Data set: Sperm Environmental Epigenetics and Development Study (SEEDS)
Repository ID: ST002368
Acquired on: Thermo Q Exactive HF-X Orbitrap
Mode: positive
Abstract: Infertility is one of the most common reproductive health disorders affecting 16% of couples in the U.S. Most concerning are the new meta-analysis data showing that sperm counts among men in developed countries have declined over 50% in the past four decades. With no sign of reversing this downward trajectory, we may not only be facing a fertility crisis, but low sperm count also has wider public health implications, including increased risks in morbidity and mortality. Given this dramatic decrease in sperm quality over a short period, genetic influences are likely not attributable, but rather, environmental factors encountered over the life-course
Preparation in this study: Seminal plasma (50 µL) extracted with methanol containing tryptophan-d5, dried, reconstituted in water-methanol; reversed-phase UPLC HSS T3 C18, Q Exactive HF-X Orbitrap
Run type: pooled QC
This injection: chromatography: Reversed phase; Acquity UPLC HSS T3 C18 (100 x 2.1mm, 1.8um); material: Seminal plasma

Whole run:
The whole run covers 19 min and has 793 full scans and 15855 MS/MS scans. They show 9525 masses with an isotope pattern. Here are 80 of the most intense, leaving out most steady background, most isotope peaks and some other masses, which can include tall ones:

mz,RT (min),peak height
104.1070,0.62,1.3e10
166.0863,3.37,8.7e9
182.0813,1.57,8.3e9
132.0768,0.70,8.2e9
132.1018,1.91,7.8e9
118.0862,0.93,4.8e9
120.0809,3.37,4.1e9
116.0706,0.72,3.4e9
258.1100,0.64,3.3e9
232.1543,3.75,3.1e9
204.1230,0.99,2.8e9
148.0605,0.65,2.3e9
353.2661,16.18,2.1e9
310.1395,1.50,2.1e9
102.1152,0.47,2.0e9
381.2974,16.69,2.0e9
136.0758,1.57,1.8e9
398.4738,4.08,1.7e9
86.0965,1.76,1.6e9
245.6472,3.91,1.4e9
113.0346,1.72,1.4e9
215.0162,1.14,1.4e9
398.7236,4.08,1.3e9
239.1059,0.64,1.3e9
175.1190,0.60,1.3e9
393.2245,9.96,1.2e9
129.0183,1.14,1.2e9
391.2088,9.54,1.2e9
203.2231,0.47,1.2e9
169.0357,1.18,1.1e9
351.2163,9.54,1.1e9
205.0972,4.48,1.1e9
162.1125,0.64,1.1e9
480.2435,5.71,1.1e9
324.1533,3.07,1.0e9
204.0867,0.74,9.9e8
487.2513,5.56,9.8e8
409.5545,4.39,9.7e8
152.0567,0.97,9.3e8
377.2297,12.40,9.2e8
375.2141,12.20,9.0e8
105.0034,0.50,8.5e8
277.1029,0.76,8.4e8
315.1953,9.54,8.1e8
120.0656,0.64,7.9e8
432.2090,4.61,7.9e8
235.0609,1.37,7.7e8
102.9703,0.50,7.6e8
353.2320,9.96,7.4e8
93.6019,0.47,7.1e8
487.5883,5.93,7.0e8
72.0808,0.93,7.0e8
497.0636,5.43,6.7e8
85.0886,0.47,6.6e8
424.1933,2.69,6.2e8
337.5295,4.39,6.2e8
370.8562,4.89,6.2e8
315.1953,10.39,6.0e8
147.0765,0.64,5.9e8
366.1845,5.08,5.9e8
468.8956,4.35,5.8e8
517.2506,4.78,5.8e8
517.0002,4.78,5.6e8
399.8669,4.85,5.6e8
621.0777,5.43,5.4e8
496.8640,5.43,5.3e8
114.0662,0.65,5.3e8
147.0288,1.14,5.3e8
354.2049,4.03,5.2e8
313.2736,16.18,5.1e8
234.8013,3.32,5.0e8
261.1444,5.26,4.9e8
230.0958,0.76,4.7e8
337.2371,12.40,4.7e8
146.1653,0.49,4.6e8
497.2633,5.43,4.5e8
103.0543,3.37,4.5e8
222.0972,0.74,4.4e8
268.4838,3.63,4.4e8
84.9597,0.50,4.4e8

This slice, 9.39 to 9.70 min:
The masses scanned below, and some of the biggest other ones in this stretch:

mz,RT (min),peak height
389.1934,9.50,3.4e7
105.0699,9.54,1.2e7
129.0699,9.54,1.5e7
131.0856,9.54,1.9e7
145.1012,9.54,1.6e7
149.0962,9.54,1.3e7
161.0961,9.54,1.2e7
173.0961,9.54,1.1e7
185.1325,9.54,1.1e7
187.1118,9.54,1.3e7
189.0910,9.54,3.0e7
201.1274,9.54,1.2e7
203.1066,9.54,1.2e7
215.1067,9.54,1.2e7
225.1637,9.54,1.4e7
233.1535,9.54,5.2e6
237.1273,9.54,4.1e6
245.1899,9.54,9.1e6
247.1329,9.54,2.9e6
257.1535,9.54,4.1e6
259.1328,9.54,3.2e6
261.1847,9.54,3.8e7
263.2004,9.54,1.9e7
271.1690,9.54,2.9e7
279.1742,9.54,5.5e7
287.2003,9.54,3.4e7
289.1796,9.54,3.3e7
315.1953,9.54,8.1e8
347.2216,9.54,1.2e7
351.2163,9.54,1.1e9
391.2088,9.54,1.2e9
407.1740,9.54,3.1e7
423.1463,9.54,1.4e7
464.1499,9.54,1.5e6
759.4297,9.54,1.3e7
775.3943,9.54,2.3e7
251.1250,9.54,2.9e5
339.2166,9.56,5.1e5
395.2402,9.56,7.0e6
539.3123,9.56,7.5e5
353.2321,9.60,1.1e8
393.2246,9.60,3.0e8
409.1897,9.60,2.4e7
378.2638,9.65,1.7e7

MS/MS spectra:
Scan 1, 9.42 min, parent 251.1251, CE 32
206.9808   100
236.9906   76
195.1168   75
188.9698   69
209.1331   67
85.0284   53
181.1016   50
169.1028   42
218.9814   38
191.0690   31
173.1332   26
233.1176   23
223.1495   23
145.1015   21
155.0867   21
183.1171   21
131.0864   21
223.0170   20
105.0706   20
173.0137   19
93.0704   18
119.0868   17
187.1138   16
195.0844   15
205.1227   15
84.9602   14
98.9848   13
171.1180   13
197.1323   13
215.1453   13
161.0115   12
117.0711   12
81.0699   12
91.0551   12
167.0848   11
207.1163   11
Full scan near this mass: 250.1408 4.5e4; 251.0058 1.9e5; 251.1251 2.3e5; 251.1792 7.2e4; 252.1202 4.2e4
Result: Low-mass fragments fit 93.0704 C7H9+, 85.0284 C4H5O2+, 81.0699 C6H9+. The spectrum may be mixed.

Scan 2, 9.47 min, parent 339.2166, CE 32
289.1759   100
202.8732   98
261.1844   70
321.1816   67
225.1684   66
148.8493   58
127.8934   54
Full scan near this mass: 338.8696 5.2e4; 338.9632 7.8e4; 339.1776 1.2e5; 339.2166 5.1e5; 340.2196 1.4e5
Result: Ion formula probably C19H31O5+.

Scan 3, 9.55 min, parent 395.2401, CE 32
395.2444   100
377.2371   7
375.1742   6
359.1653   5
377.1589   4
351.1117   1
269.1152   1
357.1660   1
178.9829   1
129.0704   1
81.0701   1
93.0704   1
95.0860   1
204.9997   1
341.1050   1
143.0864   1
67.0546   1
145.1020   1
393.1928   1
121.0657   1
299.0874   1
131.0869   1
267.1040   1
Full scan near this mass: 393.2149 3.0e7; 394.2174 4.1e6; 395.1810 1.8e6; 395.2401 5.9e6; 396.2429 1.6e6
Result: Low-mass fragments fit 129.0704 C10H9+, 95.0860 C7H11+, 93.0704 C7H9+, 81.0701 C6H9+, 67.0546 C5H7+.

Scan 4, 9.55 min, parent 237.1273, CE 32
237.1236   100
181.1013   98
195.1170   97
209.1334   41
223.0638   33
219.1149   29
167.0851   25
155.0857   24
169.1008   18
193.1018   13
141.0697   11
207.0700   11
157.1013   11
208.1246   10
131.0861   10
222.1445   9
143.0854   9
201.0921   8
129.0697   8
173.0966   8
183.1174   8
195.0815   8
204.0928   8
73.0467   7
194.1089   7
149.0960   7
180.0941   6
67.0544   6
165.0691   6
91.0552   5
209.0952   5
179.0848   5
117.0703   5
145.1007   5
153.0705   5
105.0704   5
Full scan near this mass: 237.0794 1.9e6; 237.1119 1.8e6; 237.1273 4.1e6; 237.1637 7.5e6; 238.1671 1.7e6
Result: The ion is C17H17O+. (p = 0.93).
Peak assignments: 67.0544: C5H7+; 91.0552: C7H7+; 105.0704: C8H9+; 117.0703: C9H9+; 129.0697: C10H9+; 131.0861: C10H11+; 141.0697: C11H9+ (C6H8O lost); 143.0854: C11H11+ (C6H6O lost); 145.1007: C11H13+ (C6H4O lost); 149.0960: C10H13O+ (C7H4 lost); 153.0705: C12H9+ (C5H8O lost); 155.0857: C12H11+ (C5H6O lost); 157.1013: C12H13+ (C5H4O lost); 165.0691: C13H9+ (C4H8O lost); 167.0851: C13H11+ (C4H6O lost); 169.1008: C13H13+ (C4H4O lost); 173.0966: C12H13O+ (C5H4 lost); 179.0848: C14H11+ (C3H6O lost); 181.1013: C14H13+ (C3H4O lost); 183.1174: C14H15+ (C3H2O lost); 193.1018: C15H13+ (C2H4O lost); 195.0815: C14H11O+ (C3H6 lost); 195.1170: C15H15+ (C2H2O lost); 208.1246: C16H16+•; 209.1334: C16H17+ (CO lost)

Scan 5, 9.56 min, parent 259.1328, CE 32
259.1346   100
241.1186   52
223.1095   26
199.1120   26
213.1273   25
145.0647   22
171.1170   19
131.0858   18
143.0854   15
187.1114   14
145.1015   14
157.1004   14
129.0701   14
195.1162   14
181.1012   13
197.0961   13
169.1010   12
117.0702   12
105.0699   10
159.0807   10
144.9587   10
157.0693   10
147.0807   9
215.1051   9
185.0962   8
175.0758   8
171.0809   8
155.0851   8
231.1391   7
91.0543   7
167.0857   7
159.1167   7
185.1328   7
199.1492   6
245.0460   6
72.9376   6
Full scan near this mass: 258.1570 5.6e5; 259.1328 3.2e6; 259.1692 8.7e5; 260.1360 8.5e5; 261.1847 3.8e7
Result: The ion is C16H19O3+. (p = 1.00).
Peak assignments: 91.0543: C7H7+; 105.0699: C8H9+; 117.0702: C9H9+; 129.0701: C10H9+; 131.0858: C10H11+; 143.0854: C11H11+; 145.0647: C10H9O+; 145.1015: C11H13+; 147.0807: C10H11O+; 155.0851: C12H11+; 157.1004: C12H13+; 159.0807: C11H11O+; 159.1167: C12H15+; 167.0857: C13H11+ (C3H8O3 lost); 169.1010: C13H13+ (C3H6O3 lost); 171.0809: C12H11O+ (C4H8O2 lost); 171.1170: C13H15+ (C3H4O3 lost); 175.0758: C11H11O2+ (C5H8O lost); 181.1012: C14H13+ (C2H6O3 lost); 185.0962: C13H13O+ (C3H6O2 lost); 185.1328: C14H17+ (C2H2O3 lost); 187.1114: C13H15O+ (C3H4O2 lost); 195.1162: C15H15+ (CH2O2 + H2O lost); 197.0961: C14H13O+ (C2H6O2 lost); 199.1120: C14H15O+ (C2H4O2 lost); 213.1273: C15H17O+ (CH2O2 lost); 231.1391: C15H19O2+ (CO lost); 259.1346: C16H19O3+ (precursor)

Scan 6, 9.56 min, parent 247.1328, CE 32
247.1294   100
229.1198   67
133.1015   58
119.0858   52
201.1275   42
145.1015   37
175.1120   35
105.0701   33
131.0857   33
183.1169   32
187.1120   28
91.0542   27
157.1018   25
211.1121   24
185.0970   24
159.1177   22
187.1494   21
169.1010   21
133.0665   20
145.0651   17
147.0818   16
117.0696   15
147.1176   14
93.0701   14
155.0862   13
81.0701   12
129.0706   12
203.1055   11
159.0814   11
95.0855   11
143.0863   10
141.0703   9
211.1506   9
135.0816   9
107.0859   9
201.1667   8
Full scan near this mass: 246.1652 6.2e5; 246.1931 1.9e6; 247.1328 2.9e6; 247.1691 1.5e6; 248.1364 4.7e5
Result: Neutral losses: 2 H2O to 211.1121, CH2O2 to 201.1275, C2H4O2 to 187.1120, CH2O2 + H2O to 183.1169. Low-mass fragments fit 169.1010 C13H13+, 157.1018 C12H13+, 155.0862 C12H11+, 145.1015 C11H13+, 141.0703 C11H9+, 133.1015 C10H13+, 131.0857 C10H11+, 129.0706 C10H9+, 119.0858 C9H11+, 117.0696 C9H9+, 107.0859 C8H11+, 105.0701 C8H9+, 95.0855 C7H11+, 93.0701 C7H9+, 91.0542 C7H7+, 81.0701 C6H9+. Often a marker: 91.0542 (benzyl or tropylium); isomers are possible.

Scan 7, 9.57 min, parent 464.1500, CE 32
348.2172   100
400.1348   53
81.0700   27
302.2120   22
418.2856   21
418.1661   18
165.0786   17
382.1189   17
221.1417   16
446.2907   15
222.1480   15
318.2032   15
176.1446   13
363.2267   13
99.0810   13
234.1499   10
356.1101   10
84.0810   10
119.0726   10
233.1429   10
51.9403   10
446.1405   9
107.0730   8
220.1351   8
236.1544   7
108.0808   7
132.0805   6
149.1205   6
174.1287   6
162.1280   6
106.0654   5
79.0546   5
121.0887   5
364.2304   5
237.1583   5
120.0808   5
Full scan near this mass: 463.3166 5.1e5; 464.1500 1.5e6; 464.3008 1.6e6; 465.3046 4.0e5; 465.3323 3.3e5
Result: Neutral losses: CH2O2 + H2O to 400.1348. Low-mass fragments fit 162.1280 C11H16N+, 132.0805 C9H10N+, 108.0808 C7H10N+, 106.0654 C7H8N+, 99.0810 C6H11O+, 84.0810 C5H10N+, 81.0700 C6H9+, 79.0546 C6H7+. The spectrum may be mixed.

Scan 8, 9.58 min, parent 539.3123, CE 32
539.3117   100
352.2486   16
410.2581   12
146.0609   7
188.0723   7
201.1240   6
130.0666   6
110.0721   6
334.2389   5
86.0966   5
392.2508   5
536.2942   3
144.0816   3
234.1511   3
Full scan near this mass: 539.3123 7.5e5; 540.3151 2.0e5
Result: Ion formula probably C31H43N2O6+. (p = 0.51).
Peak assignments: 86.0966: C5H12N+; 144.0816: C10H10N+; 146.0609: C9H8NO+; 201.1240: C9H17N2O3+; 334.2389: C20H32NO3+; 352.2486: C20H34NO4+; 392.2508: C30H32+•; 410.2581: C25H34N2O3+•; 539.3117: C31H43N2O6+ (precursor)

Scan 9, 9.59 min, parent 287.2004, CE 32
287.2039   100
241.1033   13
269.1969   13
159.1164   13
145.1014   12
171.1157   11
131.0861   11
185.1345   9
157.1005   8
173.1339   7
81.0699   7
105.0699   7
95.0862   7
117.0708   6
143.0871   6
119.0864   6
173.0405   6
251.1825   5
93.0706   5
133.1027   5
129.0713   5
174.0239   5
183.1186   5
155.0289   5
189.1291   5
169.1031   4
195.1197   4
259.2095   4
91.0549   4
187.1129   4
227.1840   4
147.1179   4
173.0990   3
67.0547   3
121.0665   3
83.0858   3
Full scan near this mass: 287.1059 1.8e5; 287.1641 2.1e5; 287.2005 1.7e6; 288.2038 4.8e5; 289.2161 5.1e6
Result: Low-mass fragments fit 145.1014 C11H13+, 131.0861 C10H11+, 105.0699 C8H9+, 91.0549 C7H7+, 83.0858 C6H11+, 81.0699 C6H9+, 67.0547 C5H7+. Often a marker: 91.0549 (benzyl or tropylium); isomers are possible.

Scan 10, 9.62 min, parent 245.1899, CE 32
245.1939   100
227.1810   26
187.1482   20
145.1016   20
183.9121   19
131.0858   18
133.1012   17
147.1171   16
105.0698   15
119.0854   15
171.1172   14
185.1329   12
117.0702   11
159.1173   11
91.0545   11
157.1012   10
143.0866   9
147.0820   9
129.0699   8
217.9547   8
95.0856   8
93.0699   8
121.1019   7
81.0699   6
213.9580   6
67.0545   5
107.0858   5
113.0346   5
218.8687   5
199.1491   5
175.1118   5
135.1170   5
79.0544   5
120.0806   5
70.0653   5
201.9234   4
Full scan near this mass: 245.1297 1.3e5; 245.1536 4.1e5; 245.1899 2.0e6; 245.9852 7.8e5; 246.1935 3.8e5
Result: Neutral losses: C2H6O to 199.1491. Low-mass fragments fit 171.1172 C13H15+, 159.1173 C12H15+, 157.1012 C12H13+, 147.1171 C11H15+, 145.1016 C11H13+, 135.1170 C10H15+, 133.1012 C10H13+, 131.0858 C10H11+, 129.0699 C10H9+, 121.1019 C9H13+, 119.0854 C9H11+, 117.0702 C9H9+, 107.0858 C8H11+, 105.0698 C8H9+, 95.0856 C7H11+, 93.0699 C7H9+, 91.0545 C7H7+, 81.0699 C6H9+, 79.0544 C6H7+, 67.0545 C5H7+. Often a marker: 91.0545 (benzyl or tropylium); isomers are possible.

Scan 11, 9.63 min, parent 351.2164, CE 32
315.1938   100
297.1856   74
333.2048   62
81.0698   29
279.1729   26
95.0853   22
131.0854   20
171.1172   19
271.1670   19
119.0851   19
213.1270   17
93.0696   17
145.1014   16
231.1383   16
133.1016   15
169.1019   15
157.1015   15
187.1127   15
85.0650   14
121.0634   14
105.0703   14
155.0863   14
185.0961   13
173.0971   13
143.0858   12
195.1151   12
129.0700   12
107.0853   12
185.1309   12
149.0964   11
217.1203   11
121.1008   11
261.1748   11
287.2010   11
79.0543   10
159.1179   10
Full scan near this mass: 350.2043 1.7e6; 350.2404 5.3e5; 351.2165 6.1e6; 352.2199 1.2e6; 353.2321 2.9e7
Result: C20H31O5+; most likely C20H30O5 as [M+H]+. No structure assigned. (p = 0.74).
Peak assignments: 79.0543: C6H7+; 81.0698: C6H9+; 85.0650: C5H9O+; 93.0696: C7H9+; 95.0853: C7H11+; 105.0703: C8H9+; 107.0853: C8H11+; 119.0851: C9H11+; 121.1008: C9H13+; 129.0700: C10H9+; 131.0854: C10H11+; 133.1016: C10H13+; 143.0858: C11H11+; 145.1014: C11H13+; 149.0964: C10H13O+; 155.0863: C12H11+; 157.1015: C12H13+; 159.1179: C12H15+; 169.1019: C13H13+; 171.1172: C13H15+; 173.0971: C12H13O+; 185.0961: C13H13O+; 187.1127: C13H15O+; 231.1383: C15H19O2+; 287.2010: C19H27O2+ (CH2O2 + H2O lost); 297.1856: C20H25O2+ (3 H2O lost)

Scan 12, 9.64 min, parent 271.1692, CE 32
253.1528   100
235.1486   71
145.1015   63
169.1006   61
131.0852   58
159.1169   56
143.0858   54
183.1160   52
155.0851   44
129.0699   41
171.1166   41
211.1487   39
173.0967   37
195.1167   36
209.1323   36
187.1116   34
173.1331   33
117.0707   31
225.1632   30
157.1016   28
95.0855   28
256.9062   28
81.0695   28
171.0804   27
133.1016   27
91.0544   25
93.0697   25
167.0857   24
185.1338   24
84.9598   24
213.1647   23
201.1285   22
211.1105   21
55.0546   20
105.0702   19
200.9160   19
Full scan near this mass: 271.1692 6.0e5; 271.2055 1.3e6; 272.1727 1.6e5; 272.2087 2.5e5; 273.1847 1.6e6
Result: The ion is C18H23O2+. (p = 0.99) The spectrum may be mixed.
Peak assignments: 55.0546: C4H7+; 81.0695: C6H9+; 91.0544: C7H7+; 93.0697: C7H9+; 95.0855: C7H11+; 105.0702: C8H9+; 117.0707: C9H9+; 129.0699: C10H9+; 131.0852: C10H11+; 133.1016: C10H13+; 143.0858: C11H11+; 145.1015: C11H13+; 155.0851: C12H11+; 157.1016: C12H13+; 159.1169: C12H15+; 167.0857: C13H11+; 169.1006: C13H13+; 171.0804: C12H11O+; 171.1166: C13H15+; 173.0967: C12H13O+ (C6H10O lost); 173.1331: C13H17+ (C5H6O2 lost); 183.1160: C14H15+ (C4H8O2 lost); 187.1116: C13H15O+ (C5H8O lost); 195.1167: C15H15+ (C3H8O2 lost); 201.1285: C14H17O+ (C4H6O lost); 209.1323: C16H17+ (C2H6O2 lost); 211.1487: C16H19+ (C2H4O2 lost); 213.1647: C16H21+ (C2H2O2 lost); 225.1632: C17H21+ (CH2O2 lost); 235.1486: C18H19+ (2 H2O lost)

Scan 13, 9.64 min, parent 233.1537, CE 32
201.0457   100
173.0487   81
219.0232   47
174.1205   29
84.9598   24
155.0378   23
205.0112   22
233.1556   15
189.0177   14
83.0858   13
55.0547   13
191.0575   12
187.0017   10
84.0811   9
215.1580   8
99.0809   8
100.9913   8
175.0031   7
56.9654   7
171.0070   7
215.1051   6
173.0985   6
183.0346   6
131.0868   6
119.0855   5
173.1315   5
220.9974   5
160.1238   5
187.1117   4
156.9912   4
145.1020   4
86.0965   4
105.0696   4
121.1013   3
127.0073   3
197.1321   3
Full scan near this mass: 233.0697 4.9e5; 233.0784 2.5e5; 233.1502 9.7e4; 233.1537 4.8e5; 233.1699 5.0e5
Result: The ion is C15H21O2+. This scan alone may not settle the call. Some main peaks are unassigned, so the spectrum may be mixed. The spectrum may be mixed.

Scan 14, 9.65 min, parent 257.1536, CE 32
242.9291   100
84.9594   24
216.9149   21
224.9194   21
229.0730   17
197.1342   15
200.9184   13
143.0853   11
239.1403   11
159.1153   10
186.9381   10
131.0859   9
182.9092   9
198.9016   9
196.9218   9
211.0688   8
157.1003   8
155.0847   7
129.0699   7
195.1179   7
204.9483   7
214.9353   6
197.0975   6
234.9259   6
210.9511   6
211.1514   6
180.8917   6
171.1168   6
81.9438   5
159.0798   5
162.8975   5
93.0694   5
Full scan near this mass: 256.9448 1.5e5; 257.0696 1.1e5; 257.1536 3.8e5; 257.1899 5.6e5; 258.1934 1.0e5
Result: Low-mass fragments fit 171.1168 C13H15+, 143.0853 C11H11+, 131.0859 C10H11+, 129.0699 C10H9+. The spectrum may be mixed.

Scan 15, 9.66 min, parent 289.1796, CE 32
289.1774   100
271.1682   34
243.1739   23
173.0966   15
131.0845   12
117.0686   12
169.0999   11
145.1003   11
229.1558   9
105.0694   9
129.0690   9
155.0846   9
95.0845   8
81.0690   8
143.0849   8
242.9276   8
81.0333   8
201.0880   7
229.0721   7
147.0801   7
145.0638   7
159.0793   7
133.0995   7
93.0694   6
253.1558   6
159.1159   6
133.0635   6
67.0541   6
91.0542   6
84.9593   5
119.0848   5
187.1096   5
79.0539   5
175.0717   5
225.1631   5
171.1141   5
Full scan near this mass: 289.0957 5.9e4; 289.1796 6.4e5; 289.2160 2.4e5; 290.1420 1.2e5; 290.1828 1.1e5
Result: Neutral losses: H2O to 271.1682, CH2O2 to 243.1739, CH2O2 + H2O to 225.1631. Low-mass fragments fit 147.0801 C10H11O+, 105.0694 C8H9+, 93.0694 C7H9+, 91.0542 C7H7+, 81.0333 C5H5O+, 79.0539 C6H7+, 67.0541 C5H7+. Often a marker: 91.0542 (benzyl or tropylium); isomers are possible.

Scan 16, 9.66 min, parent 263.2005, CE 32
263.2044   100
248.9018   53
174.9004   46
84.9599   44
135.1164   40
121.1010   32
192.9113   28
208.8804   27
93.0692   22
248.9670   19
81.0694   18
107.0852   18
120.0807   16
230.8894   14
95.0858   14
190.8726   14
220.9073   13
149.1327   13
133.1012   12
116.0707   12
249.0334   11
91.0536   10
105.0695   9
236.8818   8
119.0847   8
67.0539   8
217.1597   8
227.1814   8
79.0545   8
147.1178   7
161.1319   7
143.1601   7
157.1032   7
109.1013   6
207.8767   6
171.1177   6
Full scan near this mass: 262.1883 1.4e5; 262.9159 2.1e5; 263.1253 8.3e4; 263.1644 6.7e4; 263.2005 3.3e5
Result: Low-mass fragments fit 149.1327 C11H17+, 135.1164 C10H15+, 133.1012 C10H13+, 121.1010 C9H13+, 109.1013 C8H13+, 107.0852 C8H11+, 105.0695 C8H9+, 95.0858 C7H11+, 81.0694 C6H9+, 79.0545 C6H7+, 67.0539 C5H7+. The spectrum may be mixed.

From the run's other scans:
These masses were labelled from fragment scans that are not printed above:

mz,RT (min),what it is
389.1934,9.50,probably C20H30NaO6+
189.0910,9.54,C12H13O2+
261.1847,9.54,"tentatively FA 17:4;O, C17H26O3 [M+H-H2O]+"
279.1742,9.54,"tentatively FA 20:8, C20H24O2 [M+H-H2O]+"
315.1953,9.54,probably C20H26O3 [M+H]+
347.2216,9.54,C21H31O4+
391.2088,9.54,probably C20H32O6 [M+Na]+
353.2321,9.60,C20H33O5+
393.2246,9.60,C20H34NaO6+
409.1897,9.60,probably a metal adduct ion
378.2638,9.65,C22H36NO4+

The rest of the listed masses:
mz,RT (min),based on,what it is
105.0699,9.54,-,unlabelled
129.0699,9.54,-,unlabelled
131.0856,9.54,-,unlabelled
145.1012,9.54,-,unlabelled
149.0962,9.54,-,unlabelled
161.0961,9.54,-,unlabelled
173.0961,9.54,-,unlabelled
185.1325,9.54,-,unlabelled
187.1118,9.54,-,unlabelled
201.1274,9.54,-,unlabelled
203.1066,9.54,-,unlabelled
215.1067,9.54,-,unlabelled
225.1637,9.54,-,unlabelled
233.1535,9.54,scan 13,probably C15H21O2+ (the spectrum may be mixed)
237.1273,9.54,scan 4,C17H17O+
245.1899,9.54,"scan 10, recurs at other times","unlabelled (perhaps background, or a peak's tail)"
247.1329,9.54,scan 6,unlabelled
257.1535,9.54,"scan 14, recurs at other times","unlabelled (perhaps background, or a peak's tail)"
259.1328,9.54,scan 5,C16H19O3+
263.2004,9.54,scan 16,unlabelled
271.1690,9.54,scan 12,C18H23O2+ (the spectrum may be mixed)
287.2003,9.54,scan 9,unlabelled
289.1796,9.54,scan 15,unlabelled
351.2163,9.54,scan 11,probably C20H30O5 [M+H]+
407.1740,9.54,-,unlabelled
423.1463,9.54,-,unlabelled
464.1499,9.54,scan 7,unlabelled
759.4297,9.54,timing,probably [2M+Na]+ of the molecule that gives 391.2088 (C20H32O6)
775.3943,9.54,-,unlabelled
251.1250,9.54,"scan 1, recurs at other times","unlabelled (perhaps background, or a peak's tail)"
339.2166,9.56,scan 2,tentatively C19H31O5+
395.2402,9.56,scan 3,unlabelled
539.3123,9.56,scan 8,tentatively C31H43N2O6+

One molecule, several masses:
- At 9.54 min, 2 masses probably come from one molecule, C20H32O6: 391.2088 [M+Na]+ and 759.4297 [2M+Na]+.